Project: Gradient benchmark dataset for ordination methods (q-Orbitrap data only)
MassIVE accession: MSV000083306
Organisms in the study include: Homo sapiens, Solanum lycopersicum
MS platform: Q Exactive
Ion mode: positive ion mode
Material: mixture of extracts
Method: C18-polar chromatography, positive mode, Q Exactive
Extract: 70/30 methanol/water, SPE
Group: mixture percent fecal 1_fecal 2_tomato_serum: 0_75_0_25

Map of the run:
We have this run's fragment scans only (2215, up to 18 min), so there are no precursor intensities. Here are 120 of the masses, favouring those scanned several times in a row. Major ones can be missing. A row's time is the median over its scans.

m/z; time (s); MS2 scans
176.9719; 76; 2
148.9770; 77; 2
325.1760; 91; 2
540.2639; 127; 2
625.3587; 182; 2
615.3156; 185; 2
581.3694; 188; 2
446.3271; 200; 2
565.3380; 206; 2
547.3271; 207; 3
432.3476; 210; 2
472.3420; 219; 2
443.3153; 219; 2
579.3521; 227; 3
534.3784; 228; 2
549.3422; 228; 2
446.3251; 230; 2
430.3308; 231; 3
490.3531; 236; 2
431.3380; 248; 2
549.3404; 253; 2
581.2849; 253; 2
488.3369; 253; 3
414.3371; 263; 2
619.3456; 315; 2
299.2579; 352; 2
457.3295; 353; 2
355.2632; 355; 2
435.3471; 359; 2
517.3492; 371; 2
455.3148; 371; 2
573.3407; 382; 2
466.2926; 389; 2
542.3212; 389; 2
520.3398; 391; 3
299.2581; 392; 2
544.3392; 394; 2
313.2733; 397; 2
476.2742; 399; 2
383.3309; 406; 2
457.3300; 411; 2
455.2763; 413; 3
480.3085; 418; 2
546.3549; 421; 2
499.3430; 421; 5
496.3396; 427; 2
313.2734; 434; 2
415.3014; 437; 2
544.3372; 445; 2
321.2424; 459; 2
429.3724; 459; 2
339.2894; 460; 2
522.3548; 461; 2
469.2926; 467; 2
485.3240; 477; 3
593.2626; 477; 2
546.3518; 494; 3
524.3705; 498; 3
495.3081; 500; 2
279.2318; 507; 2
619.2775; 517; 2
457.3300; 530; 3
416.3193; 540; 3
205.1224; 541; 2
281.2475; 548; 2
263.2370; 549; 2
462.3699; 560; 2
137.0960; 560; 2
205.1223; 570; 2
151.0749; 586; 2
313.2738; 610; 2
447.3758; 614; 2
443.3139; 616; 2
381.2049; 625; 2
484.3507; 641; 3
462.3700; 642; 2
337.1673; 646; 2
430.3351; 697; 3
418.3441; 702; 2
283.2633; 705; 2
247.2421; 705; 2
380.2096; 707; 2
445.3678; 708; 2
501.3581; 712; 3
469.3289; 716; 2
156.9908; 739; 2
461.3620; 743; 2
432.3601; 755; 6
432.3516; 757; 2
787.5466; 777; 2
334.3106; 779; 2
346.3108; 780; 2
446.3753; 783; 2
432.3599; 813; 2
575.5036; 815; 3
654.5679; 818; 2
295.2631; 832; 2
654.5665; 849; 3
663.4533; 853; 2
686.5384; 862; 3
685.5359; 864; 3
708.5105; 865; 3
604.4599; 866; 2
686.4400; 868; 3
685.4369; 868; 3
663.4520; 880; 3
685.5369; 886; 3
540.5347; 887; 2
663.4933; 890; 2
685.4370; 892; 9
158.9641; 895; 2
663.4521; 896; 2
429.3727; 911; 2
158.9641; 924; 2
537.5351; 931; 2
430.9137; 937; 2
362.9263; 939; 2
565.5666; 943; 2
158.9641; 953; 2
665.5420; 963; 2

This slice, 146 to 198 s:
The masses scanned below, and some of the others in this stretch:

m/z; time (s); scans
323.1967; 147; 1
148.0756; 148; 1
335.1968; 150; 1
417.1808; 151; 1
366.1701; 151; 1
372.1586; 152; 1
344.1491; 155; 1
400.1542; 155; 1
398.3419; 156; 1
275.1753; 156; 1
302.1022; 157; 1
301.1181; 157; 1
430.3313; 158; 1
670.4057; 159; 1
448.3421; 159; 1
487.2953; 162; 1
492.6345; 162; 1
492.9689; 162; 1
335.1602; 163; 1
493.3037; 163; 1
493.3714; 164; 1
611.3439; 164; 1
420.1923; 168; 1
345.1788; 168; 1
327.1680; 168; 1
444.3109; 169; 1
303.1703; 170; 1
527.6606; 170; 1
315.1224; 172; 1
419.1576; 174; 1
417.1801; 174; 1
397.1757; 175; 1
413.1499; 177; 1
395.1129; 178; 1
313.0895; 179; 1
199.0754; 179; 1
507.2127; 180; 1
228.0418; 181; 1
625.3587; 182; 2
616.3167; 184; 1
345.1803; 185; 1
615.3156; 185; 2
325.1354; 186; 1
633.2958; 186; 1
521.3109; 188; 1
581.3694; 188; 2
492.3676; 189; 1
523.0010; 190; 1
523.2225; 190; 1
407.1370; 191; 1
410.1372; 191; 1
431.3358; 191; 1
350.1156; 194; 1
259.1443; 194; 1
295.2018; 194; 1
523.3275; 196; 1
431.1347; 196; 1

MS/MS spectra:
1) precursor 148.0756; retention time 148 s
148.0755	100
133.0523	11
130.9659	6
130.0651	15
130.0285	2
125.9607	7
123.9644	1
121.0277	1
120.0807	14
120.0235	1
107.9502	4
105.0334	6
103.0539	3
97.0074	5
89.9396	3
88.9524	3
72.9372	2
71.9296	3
Ion formula probably C9H10NO+. The call may need more than this one scan. Confidence 0.84.
Assigned peaks:
103.0539: C8H7+ (CH3NO lost)
105.0334: C7H5O+ (C2H5N lost)
120.0807: C8H10N+ (CO lost)
130.0651: C9H8N+ (H2O lost)
133.0523: C8H7NO+•
148.0755: precursor
Chance of each structure for C9H9NO [M+H]+:
3-methyl-1H-indol-2-ol, Cc1c(O)[nH]c2ccccc12 0.15
not listed 0.85

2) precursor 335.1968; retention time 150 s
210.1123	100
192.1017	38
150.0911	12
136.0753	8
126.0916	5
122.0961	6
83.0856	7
Ion formula probably C18H27N2O4+. Confidence 0.50.
Assigned peaks:
83.0856: C6H11+
122.0961: C8H12N+
126.0916: C7H12NO+
136.0753: C8H10NO+ (C10H17NO3 lost)
150.0911: C9H12NO+ (C9H15NO3 lost)
192.1017: C11H14NO2+ (C7H13NO2 lost)
210.1123: C11H16NO3+ (C7H11NO lost)

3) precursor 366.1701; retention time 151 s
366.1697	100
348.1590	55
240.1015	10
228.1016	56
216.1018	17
The ion is C22H24NO4+. A better scan would help confirm this. Confidence 0.94.
Assigned peaks:
216.1018: C13H14NO2+ (C9H10O2 lost)
228.1016: C14H14NO2+ (C8H10O2 lost)
240.1015: C15H14NO2+ (C7H10O2 lost)
348.1590: C22H22NO3+ (H2O lost)
366.1697: precursor

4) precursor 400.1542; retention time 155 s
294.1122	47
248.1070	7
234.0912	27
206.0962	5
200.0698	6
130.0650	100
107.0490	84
Ion formula probably C25H22NO4+. Another ion of the same compound would help confirm this. Confidence 0.83.
Assigned peaks:
107.0490: C7H7O+
130.0650: C9H8N+
200.0698: C12H10NO2+
206.0962: C15H12N+ (C10H10O4 lost)
234.0912: C16H12NO+ (C9H10O3 lost)
248.1070: C17H14NO+ (C8H8O3 lost)
294.1122: C18H16NO3+ (C7H6O lost)

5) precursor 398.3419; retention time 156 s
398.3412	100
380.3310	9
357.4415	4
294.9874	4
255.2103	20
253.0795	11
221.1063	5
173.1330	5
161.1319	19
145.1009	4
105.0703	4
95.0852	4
The ion is C27H44NO+. Confidence 1.00.
Assigned peaks:
95.0852: C7H11+
105.0703: C8H9+
145.1009: C11H13+
161.1319: C12H17+
173.1330: C13H17+
255.2103: C19H27+ (C8H17NO lost)
380.3310: C27H42N+ (H2O lost)
398.3412: precursor

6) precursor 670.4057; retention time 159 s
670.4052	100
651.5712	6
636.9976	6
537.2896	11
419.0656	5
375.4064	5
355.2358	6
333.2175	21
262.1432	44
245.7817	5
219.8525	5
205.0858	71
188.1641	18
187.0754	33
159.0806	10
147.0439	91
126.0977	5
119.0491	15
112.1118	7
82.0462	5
Low-mass fragments fit 112.1118 C7H14N+. Tentative formulas, best first: C37H56N3O8+ 0.16.

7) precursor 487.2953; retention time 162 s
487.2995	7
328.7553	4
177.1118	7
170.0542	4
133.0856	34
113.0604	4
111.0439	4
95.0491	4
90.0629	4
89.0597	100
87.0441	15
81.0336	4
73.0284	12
Low-mass fragments fit 133.0856 C6H13O3+, 89.0597 C4H9O2+, 87.0441 C4H7O2+, 73.0284 C3H5O2+. Often a marker: 133.0856 (polyethylene glycol unit), 89.0597 (polyethylene glycol unit); isomers are possible. Tentative formulas, best first: C22H47O9S+ 0.10.

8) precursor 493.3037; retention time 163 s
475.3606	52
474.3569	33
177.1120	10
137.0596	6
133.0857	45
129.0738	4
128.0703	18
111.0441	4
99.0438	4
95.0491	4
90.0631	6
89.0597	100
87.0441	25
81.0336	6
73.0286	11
Low-mass fragments fit 133.0857 C6H13O3+, 128.0703 C6H10NO2+, 89.0597 C4H9O2+, 87.0441 C4H7O2+, 81.0336 C5H5O+, 73.0286 C3H5O2+. Often a marker: 133.0857 (polyethylene glycol unit), 89.0597 (polyethylene glycol unit); isomers are possible.

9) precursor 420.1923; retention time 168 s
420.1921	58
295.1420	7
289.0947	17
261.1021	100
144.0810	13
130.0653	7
Ion formula probably C24H26N3O4+. Confidence 0.61.
Assigned peaks:
130.0653: C9H8N+
144.0810: C10H10N+
261.1021: C17H13N2O+ (C7H13NO3 lost)
420.1921: precursor

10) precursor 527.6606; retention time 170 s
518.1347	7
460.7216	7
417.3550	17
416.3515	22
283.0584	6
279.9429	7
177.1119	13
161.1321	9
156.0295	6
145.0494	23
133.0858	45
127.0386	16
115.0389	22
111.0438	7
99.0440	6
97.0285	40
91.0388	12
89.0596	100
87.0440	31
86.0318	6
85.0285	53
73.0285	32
Low-mass fragments fit 161.1321 C12H17+, 156.0295 C6H6NO4+, 145.0494 C6H9O4+, 133.0858 C6H13O3+, 127.0386 C6H7O3+, 115.0389 C5H7O3+, 111.0438 C6H7O2+, 99.0440 C5H7O2+, 97.0285 C5H5O2+, 91.0388 C3H7O3+, 89.0596 C4H9O2+, 87.0440 C4H7O2+, 85.0285 C4H5O2+, 73.0285 C3H5O2+. Often a marker: 133.0858 (polyethylene glycol unit), 89.0596 (polyethylene glycol unit); isomers are possible.

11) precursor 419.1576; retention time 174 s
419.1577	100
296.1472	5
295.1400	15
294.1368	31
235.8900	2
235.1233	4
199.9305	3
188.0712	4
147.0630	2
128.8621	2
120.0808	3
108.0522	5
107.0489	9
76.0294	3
Ion C22H24N2NaO5+, likely [M+Na]+ of C22H24N2O5; structure open. Another ion of the same compound would help confirm this. Confidence 0.84.
Assigned peaks:
107.0489: C7H7O+
120.0808: C8H10N+
188.0712: C11H10NO2+
235.1233: C16H15N2+ (C6H9NaO5 lost)
419.1577: precursor

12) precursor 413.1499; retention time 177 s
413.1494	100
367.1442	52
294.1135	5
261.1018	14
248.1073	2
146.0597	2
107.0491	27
Ion C25H21N2O4+, likely [M+H]+ of C25H20N2O4; structure open. Confidence 0.74.
Assigned peaks:
107.0491: C7H7O+
146.0597: C9H8NO+
248.1073: C17H14NO+ (C8H7NO3 lost)
261.1018: C17H13N2O+ (C8H8O3 lost)
367.1442: C24H19N2O2+ (CH2O2 lost)
413.1494: precursor

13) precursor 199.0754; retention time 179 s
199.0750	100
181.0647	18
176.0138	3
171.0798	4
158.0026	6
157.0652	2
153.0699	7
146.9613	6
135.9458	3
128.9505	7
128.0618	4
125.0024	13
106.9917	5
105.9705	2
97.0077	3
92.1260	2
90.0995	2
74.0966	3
Ion formula probably C13H11O2+.

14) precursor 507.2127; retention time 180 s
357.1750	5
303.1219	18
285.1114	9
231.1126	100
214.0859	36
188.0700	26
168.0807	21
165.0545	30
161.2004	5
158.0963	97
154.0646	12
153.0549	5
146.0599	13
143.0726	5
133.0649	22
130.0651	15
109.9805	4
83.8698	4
Tentative formulas, best first: C28H31N2O7+ 0.62. If C28H31N2O7+: fragments: 303.1219 C17H19O5+, 285.1114 C17H17O4+, 231.1126 C13H15N2O2+, 214.0859 C13H12NO2+, 188.0700 C11H10NO2+, 168.0807 C12H10N+, 165.0545 C9H9O3+, 158.0963 C11H12N+, 154.0646 C11H8N+, 153.0549 C8H9O3+, 146.0599 C9H8NO+, 133.0649 C9H9O+, 130.0651 C9H8N+.

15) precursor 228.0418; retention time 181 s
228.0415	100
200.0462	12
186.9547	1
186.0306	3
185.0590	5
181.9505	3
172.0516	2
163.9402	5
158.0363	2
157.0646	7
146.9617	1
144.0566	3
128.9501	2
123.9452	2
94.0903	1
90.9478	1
Precursor loses CO to 200.0462, C2H2O to 186.0306.

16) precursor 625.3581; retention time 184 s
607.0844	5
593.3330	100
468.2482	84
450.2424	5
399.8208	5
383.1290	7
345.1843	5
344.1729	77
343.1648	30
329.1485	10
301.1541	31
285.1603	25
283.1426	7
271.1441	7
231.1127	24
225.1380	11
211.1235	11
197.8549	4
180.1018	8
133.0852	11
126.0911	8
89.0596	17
Ion C34H49N4O7+, likely [M+H]+ of C34H48N4O7; structure open. Confidence 0.94.
Assigned peaks:
126.0911: C7H12NO+
180.1018: C10H14NO2+
211.1235: C14H15N2+
225.1380: C15H17N2+
231.1127: C13H15N2O2+
271.1441: C16H19N2O2+
285.1603: C17H21N2O2+
301.1541: C17H21N2O3+
329.1485: C18H21N2O4+
343.1648: C19H23N2O4+
344.1729: C19H24N2O4+•
345.1843: C24H25O2+
450.2424: C31H32NO2+
468.2482: C26H34N3O5+ (C8H15NO2 lost)
593.3330: C33H45N4O6+ (CH4O lost)

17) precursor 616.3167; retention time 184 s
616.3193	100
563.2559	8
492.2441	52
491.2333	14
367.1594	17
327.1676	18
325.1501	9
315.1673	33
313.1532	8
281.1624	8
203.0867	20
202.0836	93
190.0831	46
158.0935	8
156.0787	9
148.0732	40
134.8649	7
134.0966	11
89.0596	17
Tentatively Urobilinogen, CCC1=C(C)C(Cc2[nH]c(Cc3[nH]c(CC4NC(=O)C(C)=C4CC)c(C)c3CCC(=O)O)c(CCC(=O)O)c2C)NC1=O (C33H44N4O6, [M+Na]+). What was isolated is the M+1 isotope of that ion. Confidence 0.50.

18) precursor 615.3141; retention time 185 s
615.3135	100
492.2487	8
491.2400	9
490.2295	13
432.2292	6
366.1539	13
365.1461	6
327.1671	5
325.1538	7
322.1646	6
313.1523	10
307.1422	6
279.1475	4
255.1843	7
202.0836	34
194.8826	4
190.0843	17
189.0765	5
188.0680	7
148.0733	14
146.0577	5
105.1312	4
Tentatively Urobilinogen, CCC1=C(C)C(Cc2[nH]c(Cc3[nH]c(CC4NC(=O)C(C)=C4CC)c(C)c3CCC(=O)O)c(CCC(=O)O)c2C)NC1=O (C33H44N4O6, [M+Na]+). Confidence 0.66.
Assigned peaks:
146.0577: C7H9NNaO+
148.0733: C7H11NNaO+
188.0680: C9H11NNaO2+
190.0843: C9H13NNaO2+
202.0836: C10H13NNaO2+
279.1475: C16H20N2NaO+
307.1422: C17H20N2NaO2+
313.1523: C16H22N2NaO3+
322.1646: C17H24NO5+
325.1538: C19H21N2O3+
490.2295: C26H33N3NaO5+ (C7H11NO lost)
491.2400: C28H36NaO6+ (C5H8N4 lost)
492.2487: C28H34N3O5+ (C5H10NNaO lost)
615.3135: precursor
Chance of each structure for C33H44N4O6 [M+Na]+:
Urobilinogen, CCC1=C(C)C(Cc2[nH]c(Cc3[nH]c(CC4NC(=O)C(C)=C4CC)c(C)c3CCC(=O)O)c(CCC(=O)O)c2C)NC1=O 0.66
CCC1=C(C)C(Cc2[nH]c(Cc3[nH]c(CC4NC(=O)C(CC)=C4C)c(C)c3CCC(=O)O)c(CCC(=O)O)c2C)NC1=O 0.08
not listed 0.26

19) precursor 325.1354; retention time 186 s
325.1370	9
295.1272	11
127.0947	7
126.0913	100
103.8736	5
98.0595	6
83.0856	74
Tentative formulas, best first: C10H21N4O8+ 0.58. Top candidate: [M+H]+ of C10H20N4O8. If C10H21N4O8+: assigned product ions: 126.0913 C7H12NO+, 98.0595 C5H8NO+, 83.0856 C6H11+.

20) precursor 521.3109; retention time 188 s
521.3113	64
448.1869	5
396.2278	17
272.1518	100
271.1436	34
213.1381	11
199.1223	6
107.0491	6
Low-mass fragments fit 107.0491 C7H7O+. Tentative formulas, best first: C26H47N2NaO5P+ 0.22.

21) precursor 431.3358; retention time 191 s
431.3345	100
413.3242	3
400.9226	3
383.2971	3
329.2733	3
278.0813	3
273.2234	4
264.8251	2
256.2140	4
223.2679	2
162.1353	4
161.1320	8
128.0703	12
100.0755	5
Precursor loses H2O to 413.3242. Low-mass fragments fit 161.1320 C12H17+, 128.0703 C6H10NO2+, 100.0755 C5H10NO+.

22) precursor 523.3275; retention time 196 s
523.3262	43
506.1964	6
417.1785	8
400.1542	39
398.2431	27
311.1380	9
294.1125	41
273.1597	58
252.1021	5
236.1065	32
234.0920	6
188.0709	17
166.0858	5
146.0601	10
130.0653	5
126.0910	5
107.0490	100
Low-mass fragments fit 126.0910 C7H12NO+, 107.0490 C7H7O+. Tentative formulas, best first: C30H43N4O4+ 0.09.

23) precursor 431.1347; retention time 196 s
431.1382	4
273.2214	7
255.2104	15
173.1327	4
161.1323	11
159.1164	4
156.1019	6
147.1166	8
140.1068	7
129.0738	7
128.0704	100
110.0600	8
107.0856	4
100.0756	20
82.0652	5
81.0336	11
Low-mass fragments fit 161.1323 C12H17+, 156.1019 C8H14NO2+, 147.1166 C11H15+, 140.1068 C8H14NO+, 128.0704 C6H10NO2+, 110.0600 C6H8NO+, 100.0756 C5H10NO+, 81.0336 C5H5O+. Tentative formulas, best first: C23H19N4O5+ 0.32.

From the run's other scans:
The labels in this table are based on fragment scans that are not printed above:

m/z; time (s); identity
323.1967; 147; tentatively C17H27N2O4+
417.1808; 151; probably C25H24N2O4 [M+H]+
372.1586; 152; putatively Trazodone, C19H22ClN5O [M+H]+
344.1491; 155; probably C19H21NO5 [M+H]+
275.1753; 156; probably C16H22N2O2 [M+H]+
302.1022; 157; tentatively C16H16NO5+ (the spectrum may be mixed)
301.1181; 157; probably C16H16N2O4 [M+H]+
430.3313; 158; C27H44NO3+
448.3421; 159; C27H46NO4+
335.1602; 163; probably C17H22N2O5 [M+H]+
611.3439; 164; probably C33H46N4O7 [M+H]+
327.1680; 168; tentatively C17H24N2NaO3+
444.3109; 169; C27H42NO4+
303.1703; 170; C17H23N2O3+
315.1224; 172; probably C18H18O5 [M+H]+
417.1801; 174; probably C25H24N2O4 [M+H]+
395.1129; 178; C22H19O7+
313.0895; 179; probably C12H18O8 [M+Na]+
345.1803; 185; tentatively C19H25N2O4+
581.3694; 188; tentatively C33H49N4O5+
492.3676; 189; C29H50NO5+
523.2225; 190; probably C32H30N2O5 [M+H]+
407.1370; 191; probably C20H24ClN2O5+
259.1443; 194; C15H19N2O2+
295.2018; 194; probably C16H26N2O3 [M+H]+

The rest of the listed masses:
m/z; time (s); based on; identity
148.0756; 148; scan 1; tentatively C9H10NO+
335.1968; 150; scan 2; tentatively C18H27N2O4+
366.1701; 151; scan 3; probably C22H24NO4+
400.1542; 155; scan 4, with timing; probably [M+H-NH3]+ of the molecule that gives 417.1808 (C25H24N2O4)
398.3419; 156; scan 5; C27H44NO+
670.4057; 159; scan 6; unknown
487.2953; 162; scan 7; unknown
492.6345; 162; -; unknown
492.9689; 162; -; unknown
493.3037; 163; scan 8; unknown
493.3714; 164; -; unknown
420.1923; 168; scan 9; tentatively C24H26N3O4+
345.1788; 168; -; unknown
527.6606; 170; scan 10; unknown
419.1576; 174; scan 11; probably C22H24N2O5 [M+Na]+
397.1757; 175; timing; probably [M+H]+ of the molecule that gives 419.1576 (C22H24N2O5)
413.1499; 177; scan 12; probably C25H20N2O4 [M+H]+
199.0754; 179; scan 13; tentatively C13H11O2+
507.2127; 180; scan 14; unknown
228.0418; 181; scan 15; unknown
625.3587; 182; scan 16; probably C34H48N4O7 [M+H]+
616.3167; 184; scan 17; perhaps an isotope peak of C33H44N4NaO6+
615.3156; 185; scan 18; tentatively Urobilinogen, C33H44N4O6 [M+Na]+
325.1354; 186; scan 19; unknown
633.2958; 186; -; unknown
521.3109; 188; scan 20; unknown
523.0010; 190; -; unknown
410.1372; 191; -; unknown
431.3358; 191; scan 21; unknown
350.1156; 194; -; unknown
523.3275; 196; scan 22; unknown
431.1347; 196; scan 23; unknown

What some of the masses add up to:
- At 151 s, 2 masses probably come from one molecule, C25H24N2O4: 417.1808 [M+H]+ and 400.1542 [M+H-NH3]+.
- At 174 s, 2 masses probably come from one molecule, C22H24N2O5: 419.1576 [M+Na]+ and 397.1757 [M+H]+.